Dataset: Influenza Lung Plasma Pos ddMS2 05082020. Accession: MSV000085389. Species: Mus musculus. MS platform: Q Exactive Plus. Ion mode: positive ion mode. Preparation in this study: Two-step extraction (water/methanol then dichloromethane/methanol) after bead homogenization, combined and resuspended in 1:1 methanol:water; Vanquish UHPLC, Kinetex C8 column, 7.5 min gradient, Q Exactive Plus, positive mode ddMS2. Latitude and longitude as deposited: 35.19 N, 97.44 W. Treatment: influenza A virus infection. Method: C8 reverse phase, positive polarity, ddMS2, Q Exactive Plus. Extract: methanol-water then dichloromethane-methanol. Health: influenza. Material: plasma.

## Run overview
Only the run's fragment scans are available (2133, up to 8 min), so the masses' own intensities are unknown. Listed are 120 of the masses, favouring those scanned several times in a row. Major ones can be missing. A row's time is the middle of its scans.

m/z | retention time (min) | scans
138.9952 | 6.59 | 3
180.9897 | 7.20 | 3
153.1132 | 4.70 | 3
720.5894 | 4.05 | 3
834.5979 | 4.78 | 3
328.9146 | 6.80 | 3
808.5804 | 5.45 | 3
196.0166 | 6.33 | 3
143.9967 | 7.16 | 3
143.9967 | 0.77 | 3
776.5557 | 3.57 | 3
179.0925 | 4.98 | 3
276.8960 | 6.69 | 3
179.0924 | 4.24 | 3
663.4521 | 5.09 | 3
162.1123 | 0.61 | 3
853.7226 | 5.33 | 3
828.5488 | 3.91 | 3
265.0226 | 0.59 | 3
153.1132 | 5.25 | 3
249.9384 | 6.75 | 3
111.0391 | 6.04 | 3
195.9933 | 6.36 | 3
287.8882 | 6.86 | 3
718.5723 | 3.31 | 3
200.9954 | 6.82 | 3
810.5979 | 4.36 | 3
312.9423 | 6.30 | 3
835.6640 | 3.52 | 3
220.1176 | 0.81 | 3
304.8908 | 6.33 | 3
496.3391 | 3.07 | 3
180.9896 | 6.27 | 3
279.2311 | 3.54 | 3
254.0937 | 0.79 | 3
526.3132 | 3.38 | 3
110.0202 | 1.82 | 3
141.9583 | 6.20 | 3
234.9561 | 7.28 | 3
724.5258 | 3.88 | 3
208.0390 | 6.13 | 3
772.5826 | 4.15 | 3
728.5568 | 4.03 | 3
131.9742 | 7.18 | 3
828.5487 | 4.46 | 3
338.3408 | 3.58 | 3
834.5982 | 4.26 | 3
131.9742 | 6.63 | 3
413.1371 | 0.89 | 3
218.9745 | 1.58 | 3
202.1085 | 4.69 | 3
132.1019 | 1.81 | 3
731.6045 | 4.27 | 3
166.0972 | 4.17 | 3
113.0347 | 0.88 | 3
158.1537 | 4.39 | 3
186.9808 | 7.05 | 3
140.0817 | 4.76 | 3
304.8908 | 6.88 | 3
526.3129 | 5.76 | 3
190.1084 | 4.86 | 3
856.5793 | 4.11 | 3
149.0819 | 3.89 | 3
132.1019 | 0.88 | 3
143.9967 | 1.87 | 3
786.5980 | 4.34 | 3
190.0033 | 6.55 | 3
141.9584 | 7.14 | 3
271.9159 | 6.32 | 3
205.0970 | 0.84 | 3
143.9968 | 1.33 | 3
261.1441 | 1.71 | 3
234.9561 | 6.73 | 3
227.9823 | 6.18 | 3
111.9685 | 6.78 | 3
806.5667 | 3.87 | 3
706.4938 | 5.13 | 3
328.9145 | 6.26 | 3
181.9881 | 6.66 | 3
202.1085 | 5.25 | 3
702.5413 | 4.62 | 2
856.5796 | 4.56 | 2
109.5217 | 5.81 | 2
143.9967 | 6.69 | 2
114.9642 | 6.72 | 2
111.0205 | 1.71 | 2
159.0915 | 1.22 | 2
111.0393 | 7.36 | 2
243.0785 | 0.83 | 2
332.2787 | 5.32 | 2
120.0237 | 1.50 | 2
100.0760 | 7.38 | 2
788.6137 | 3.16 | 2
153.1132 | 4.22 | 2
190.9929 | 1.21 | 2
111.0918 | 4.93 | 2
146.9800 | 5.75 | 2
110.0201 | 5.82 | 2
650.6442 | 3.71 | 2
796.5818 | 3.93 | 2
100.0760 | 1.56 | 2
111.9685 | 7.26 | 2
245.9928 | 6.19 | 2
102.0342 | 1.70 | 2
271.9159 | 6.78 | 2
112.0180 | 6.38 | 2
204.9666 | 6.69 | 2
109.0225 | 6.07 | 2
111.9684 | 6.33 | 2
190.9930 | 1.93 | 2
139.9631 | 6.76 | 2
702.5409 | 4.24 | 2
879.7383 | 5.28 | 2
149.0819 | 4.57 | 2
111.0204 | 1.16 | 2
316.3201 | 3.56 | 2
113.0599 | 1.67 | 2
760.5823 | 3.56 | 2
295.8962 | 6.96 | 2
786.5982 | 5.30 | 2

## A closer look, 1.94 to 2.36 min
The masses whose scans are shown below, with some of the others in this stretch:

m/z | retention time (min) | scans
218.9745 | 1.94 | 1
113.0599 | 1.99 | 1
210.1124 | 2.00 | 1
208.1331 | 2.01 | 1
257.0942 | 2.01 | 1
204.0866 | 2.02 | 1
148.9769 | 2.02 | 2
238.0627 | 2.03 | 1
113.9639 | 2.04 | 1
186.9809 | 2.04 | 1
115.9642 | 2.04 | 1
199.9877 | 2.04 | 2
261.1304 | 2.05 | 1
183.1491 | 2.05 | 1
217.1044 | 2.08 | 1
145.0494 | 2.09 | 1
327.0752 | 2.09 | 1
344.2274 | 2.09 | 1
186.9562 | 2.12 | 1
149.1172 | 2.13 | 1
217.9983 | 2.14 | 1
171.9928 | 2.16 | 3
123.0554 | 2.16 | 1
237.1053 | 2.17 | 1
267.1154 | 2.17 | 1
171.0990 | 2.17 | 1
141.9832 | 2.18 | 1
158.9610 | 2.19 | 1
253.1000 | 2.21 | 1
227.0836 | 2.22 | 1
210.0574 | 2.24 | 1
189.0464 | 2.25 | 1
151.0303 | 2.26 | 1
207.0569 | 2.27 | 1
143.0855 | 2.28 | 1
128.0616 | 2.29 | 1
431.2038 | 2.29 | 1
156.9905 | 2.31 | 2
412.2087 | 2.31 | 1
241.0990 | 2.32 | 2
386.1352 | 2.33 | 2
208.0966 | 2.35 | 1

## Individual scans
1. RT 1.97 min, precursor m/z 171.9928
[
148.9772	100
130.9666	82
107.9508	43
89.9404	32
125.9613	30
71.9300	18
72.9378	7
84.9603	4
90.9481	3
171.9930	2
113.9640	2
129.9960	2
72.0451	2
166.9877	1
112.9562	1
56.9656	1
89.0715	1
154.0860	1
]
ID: Likely inorganic or metal-containing ion.

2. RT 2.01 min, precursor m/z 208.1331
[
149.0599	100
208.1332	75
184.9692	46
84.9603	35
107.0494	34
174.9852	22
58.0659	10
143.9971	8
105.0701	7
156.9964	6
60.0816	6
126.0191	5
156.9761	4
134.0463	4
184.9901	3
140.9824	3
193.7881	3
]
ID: Composition C12H18NO2+; not identified further. This scan alone may not settle the call.
Annotated peaks: 208.1332 C12H18NO2+ precursor; 149.0599 C9H9O2+ (C3H9N lost); 107.0494 C7H7O+; 105.0701 C8H9+; 60.0816 C3H10N+; 58.0659 C3H8N+

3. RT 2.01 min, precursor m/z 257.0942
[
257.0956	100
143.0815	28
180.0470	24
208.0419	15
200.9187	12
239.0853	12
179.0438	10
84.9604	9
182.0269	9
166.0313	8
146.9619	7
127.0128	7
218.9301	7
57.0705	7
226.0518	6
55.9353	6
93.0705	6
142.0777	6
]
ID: Reads as iron adduct ion (FeC10H21N2O2+).

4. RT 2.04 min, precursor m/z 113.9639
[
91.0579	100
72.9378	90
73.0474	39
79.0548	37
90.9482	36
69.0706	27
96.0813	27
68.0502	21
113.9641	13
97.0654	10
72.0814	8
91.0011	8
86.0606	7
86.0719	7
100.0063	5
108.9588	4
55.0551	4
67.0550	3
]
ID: Reads as iron adduct ion (FeC2H4NO+). This scan alone may not settle the call.

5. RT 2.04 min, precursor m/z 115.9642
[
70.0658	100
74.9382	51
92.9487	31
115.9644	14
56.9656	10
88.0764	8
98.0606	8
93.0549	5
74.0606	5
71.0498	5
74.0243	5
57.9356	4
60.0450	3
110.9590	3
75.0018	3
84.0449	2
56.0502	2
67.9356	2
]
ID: Reads as nickel adduct ion (NiC2H4NO+).

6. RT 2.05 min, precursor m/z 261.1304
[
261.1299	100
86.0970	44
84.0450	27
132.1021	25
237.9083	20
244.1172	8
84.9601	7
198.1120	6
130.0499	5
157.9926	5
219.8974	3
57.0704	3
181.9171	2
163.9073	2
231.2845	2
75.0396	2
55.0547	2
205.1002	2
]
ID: Likely inorganic or metal-containing ion. This scan alone may not settle the call.

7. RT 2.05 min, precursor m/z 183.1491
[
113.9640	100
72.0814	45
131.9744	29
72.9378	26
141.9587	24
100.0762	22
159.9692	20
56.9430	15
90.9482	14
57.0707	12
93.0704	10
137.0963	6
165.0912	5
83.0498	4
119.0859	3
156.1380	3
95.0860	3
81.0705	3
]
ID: Likely inorganic or metal-containing ion.

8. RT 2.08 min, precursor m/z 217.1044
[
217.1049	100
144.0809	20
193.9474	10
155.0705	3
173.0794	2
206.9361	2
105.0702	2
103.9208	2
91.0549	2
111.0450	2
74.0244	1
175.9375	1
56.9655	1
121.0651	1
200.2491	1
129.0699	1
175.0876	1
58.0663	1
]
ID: Tentative composition C8H18NaO5+. This ion alone may not settle the call.

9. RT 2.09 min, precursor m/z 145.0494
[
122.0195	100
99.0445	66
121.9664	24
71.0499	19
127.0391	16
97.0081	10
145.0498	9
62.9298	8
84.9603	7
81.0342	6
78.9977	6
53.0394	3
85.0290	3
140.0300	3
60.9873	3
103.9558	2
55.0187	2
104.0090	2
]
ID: Composition C6H9O4+; not identified further. Some main peaks are unassigned, so the spectrum may be mixed.

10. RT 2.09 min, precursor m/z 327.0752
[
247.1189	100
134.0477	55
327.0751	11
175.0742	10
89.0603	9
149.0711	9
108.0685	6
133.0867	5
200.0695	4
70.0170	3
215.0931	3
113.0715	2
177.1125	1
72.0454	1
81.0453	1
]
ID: Neutral losses: SO3 to 247.1189. Formula candidates: C12H15N4O5S+, score 0.69. Top candidate: [M+H]+ of C12H14N4O5S. Under C12H15N4O5S+: peaks explained: 247.1189 C12H15N4O2+, 149.0711 C8H9N2O+, 89.0603 C4H9O2+.

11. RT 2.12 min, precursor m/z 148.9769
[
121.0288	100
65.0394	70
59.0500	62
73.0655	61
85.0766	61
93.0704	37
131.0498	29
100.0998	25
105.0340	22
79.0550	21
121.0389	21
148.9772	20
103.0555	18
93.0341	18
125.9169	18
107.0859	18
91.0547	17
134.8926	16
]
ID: Unassigned.

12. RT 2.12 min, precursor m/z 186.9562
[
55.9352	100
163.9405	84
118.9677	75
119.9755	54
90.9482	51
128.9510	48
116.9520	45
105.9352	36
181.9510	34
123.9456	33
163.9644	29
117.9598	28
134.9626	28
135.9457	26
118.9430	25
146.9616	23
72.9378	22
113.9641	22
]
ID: Likely inorganic or metal-containing ion.

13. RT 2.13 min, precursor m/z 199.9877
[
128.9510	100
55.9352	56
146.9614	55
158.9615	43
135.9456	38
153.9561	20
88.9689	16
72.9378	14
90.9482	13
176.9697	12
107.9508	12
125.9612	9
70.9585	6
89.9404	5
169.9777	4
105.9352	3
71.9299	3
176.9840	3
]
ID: Likely inorganic or metal-containing ion.

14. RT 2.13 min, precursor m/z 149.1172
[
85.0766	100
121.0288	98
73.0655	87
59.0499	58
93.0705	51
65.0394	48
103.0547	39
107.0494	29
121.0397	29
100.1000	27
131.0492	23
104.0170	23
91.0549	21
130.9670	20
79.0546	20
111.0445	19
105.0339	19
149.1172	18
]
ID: Composition C7H17O3+; not identified further. This scan alone may not settle the call.

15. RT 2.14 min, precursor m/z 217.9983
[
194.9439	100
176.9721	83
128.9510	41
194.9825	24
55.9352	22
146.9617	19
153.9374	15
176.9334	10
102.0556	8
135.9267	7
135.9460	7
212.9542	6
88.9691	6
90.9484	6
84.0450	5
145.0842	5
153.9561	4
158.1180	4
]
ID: Likely inorganic or metal-containing ion.

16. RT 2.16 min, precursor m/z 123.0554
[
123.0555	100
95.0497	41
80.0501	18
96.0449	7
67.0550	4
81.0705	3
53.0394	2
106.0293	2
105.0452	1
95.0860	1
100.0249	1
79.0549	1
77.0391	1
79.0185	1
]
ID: Composition C6H7N2O+; not identified further.

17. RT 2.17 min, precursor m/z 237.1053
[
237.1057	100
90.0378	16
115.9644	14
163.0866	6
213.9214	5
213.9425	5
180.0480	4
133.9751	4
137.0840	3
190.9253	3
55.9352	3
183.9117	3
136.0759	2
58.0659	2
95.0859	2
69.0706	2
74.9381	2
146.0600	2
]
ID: Ion C12H17N2OS+, likely [M+H]+ of C12H16N2OS; structure open.
Structure candidates for C12H16N2OS [M+H]+, most likely first: 4-(5,6-dihydro-4H-1,3-thiazin-2-ylamino)-3,5-dimethylphenol, Cc1cc(O)cc(C)c1NC1=NCCCS1, p=40%; 3-(5,6-dihydro-4H-1,3-thiazin-2-ylamino)-2,4-dimethylphenol, Cc1ccc(O)c(C)c1NC1=NCCCS1, p=26%; none of these, p=34%
Annotated peaks: 237.1057 C12H17N2OS+ precursor; 180.0480 C9H10NOS+ (C3H7N lost); 163.0866 C9H11N2O+ (C3H6S lost); 146.0600 C9H8NO+ (C3H9NS lost); 137.0840 C8H11NO+•; 136.0759 C8H10NO+; 95.0859 C7H11+; 90.0378 C3H8NS+; 69.0706 C5H9+; 58.0659 C3H8N+

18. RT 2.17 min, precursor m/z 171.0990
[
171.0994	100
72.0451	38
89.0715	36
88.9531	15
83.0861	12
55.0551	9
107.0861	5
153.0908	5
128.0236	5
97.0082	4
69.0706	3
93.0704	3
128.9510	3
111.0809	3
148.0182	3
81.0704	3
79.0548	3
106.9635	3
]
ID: Composition C7H16NaO3+; not identified further. This ion alone may not settle the call.

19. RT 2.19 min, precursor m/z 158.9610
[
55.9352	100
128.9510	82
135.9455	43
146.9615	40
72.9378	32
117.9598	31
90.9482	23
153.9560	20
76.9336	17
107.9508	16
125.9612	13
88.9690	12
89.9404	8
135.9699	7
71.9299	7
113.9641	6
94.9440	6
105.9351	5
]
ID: Likely inorganic or metal-containing ion.

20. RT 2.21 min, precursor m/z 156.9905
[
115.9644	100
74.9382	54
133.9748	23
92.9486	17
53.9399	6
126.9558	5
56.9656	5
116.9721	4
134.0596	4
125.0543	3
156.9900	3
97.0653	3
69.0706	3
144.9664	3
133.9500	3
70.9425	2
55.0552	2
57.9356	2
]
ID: Likely inorganic or metal-containing ion.

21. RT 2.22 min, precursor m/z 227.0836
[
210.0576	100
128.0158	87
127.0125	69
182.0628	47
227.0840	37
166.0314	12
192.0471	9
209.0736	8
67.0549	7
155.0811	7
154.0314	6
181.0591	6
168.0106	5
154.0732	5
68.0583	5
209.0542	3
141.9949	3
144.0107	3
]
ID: Reads as iron adduct ion (FeC9H19N2O+).

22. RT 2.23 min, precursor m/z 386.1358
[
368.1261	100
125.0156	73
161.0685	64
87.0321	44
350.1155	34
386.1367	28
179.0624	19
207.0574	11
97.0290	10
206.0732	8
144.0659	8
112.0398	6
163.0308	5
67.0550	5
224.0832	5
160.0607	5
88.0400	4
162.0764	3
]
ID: Tentative composition C18H25ClNO6+.
Annotated peaks: 386.1367 C18H25ClNO6+ precursor; 368.1261 C18H23ClNO5+ (H2O lost); 350.1155 C18H21ClNO4+ (2 H2O lost); 207.0574 C12H12ClO+; 206.0732 C12H13ClN+; 179.0624 C11H12Cl+; 163.0308 C10H8Cl+; 160.0607 C6H10NO4+; 144.0659 C6H10NO3+; 125.0156 C7H6Cl+; 112.0398 C5H6NO2+; 97.0290 C5H5O2+; 67.0550 C5H7+

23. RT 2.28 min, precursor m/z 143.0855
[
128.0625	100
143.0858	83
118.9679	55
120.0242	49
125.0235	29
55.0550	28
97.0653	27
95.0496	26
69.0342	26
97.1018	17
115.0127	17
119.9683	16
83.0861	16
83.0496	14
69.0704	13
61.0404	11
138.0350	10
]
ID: Low-mass fragments fit 69.0704 C5H9+, 55.0550 C4H7+.

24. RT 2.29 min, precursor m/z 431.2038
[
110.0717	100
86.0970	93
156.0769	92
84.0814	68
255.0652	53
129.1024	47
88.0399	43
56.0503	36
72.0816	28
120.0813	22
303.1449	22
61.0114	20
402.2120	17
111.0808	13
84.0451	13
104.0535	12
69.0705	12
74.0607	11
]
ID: Low-mass fragments fit 156.0769 C6H10N3O2+, 120.0813 C8H10N+, 111.0808 C7H11O+, 110.0717 C5H8N3+, 88.0399 C3H6NO2+, 86.0970 C5H12N+, 84.0814 C5H10N+, 84.0451 C4H6NO+, 74.0607 C3H8NO+, 72.0816 C4H10N+, 69.0705 C5H9+, 56.0503 C3H6N+. Often a marker: 120.0813 (phenylalanine immonium), 110.0717 (histidine immonium), 86.0970 (leucine or isoleucine immonium); isomers are possible.

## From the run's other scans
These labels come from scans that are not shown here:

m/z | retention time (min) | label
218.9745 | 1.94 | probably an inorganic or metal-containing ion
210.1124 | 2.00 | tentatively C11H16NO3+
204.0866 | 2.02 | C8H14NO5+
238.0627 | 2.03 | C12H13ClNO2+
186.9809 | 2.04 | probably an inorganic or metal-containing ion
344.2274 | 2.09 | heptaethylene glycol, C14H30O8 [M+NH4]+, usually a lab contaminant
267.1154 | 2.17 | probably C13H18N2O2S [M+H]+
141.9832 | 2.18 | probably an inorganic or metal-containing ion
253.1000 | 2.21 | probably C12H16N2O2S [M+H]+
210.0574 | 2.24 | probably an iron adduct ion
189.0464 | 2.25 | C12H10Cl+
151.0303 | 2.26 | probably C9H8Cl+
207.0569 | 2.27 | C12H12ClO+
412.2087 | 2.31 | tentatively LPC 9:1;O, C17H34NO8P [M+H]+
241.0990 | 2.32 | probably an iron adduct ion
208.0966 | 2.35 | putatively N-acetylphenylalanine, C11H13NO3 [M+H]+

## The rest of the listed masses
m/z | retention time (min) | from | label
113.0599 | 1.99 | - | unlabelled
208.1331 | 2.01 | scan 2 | probably C12H18NO2+
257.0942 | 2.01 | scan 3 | probably an iron adduct ion
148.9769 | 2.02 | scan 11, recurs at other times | unlabelled (perhaps background, or a peak's tail)
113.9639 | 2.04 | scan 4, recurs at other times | probably an iron adduct ion (perhaps background, or a peak's tail)
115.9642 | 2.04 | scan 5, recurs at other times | probably a nickel adduct ion (perhaps background, or a peak's tail)
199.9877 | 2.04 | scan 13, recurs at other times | probably an inorganic or metal-containing ion (perhaps background, or a peak's tail)
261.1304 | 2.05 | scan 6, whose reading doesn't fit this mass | unlabelled
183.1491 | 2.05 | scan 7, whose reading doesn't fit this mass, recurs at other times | unlabelled (perhaps background, or a peak's tail)
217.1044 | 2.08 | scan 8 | tentatively C8H18NaO5+
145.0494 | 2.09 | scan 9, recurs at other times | probably C6H9O4+ (the spectrum may be mixed) (perhaps background, or a peak's tail)
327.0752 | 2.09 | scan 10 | unlabelled
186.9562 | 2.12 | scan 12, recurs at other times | probably an inorganic or metal-containing ion (perhaps background, or a peak's tail)
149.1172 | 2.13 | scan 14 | probably C7H17O3+
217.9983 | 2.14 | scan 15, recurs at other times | probably an inorganic or metal-containing ion (perhaps background, or a peak's tail)
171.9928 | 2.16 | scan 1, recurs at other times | probably an inorganic or metal-containing ion (perhaps background, or a peak's tail)
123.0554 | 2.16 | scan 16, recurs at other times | probably C6H7N2O+ (perhaps background, or a peak's tail)
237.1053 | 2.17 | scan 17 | probably C12H16N2OS [M+H]+
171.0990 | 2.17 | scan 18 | probably C7H16NaO3+
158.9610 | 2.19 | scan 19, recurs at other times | probably an inorganic or metal-containing ion (perhaps background, or a peak's tail)
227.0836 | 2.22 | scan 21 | probably an iron adduct ion
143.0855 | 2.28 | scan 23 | unlabelled
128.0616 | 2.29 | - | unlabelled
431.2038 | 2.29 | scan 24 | unlabelled
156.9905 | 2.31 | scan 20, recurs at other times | probably an inorganic or metal-containing ion (perhaps background, or a peak's tail)
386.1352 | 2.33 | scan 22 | tentatively C18H25ClNO6+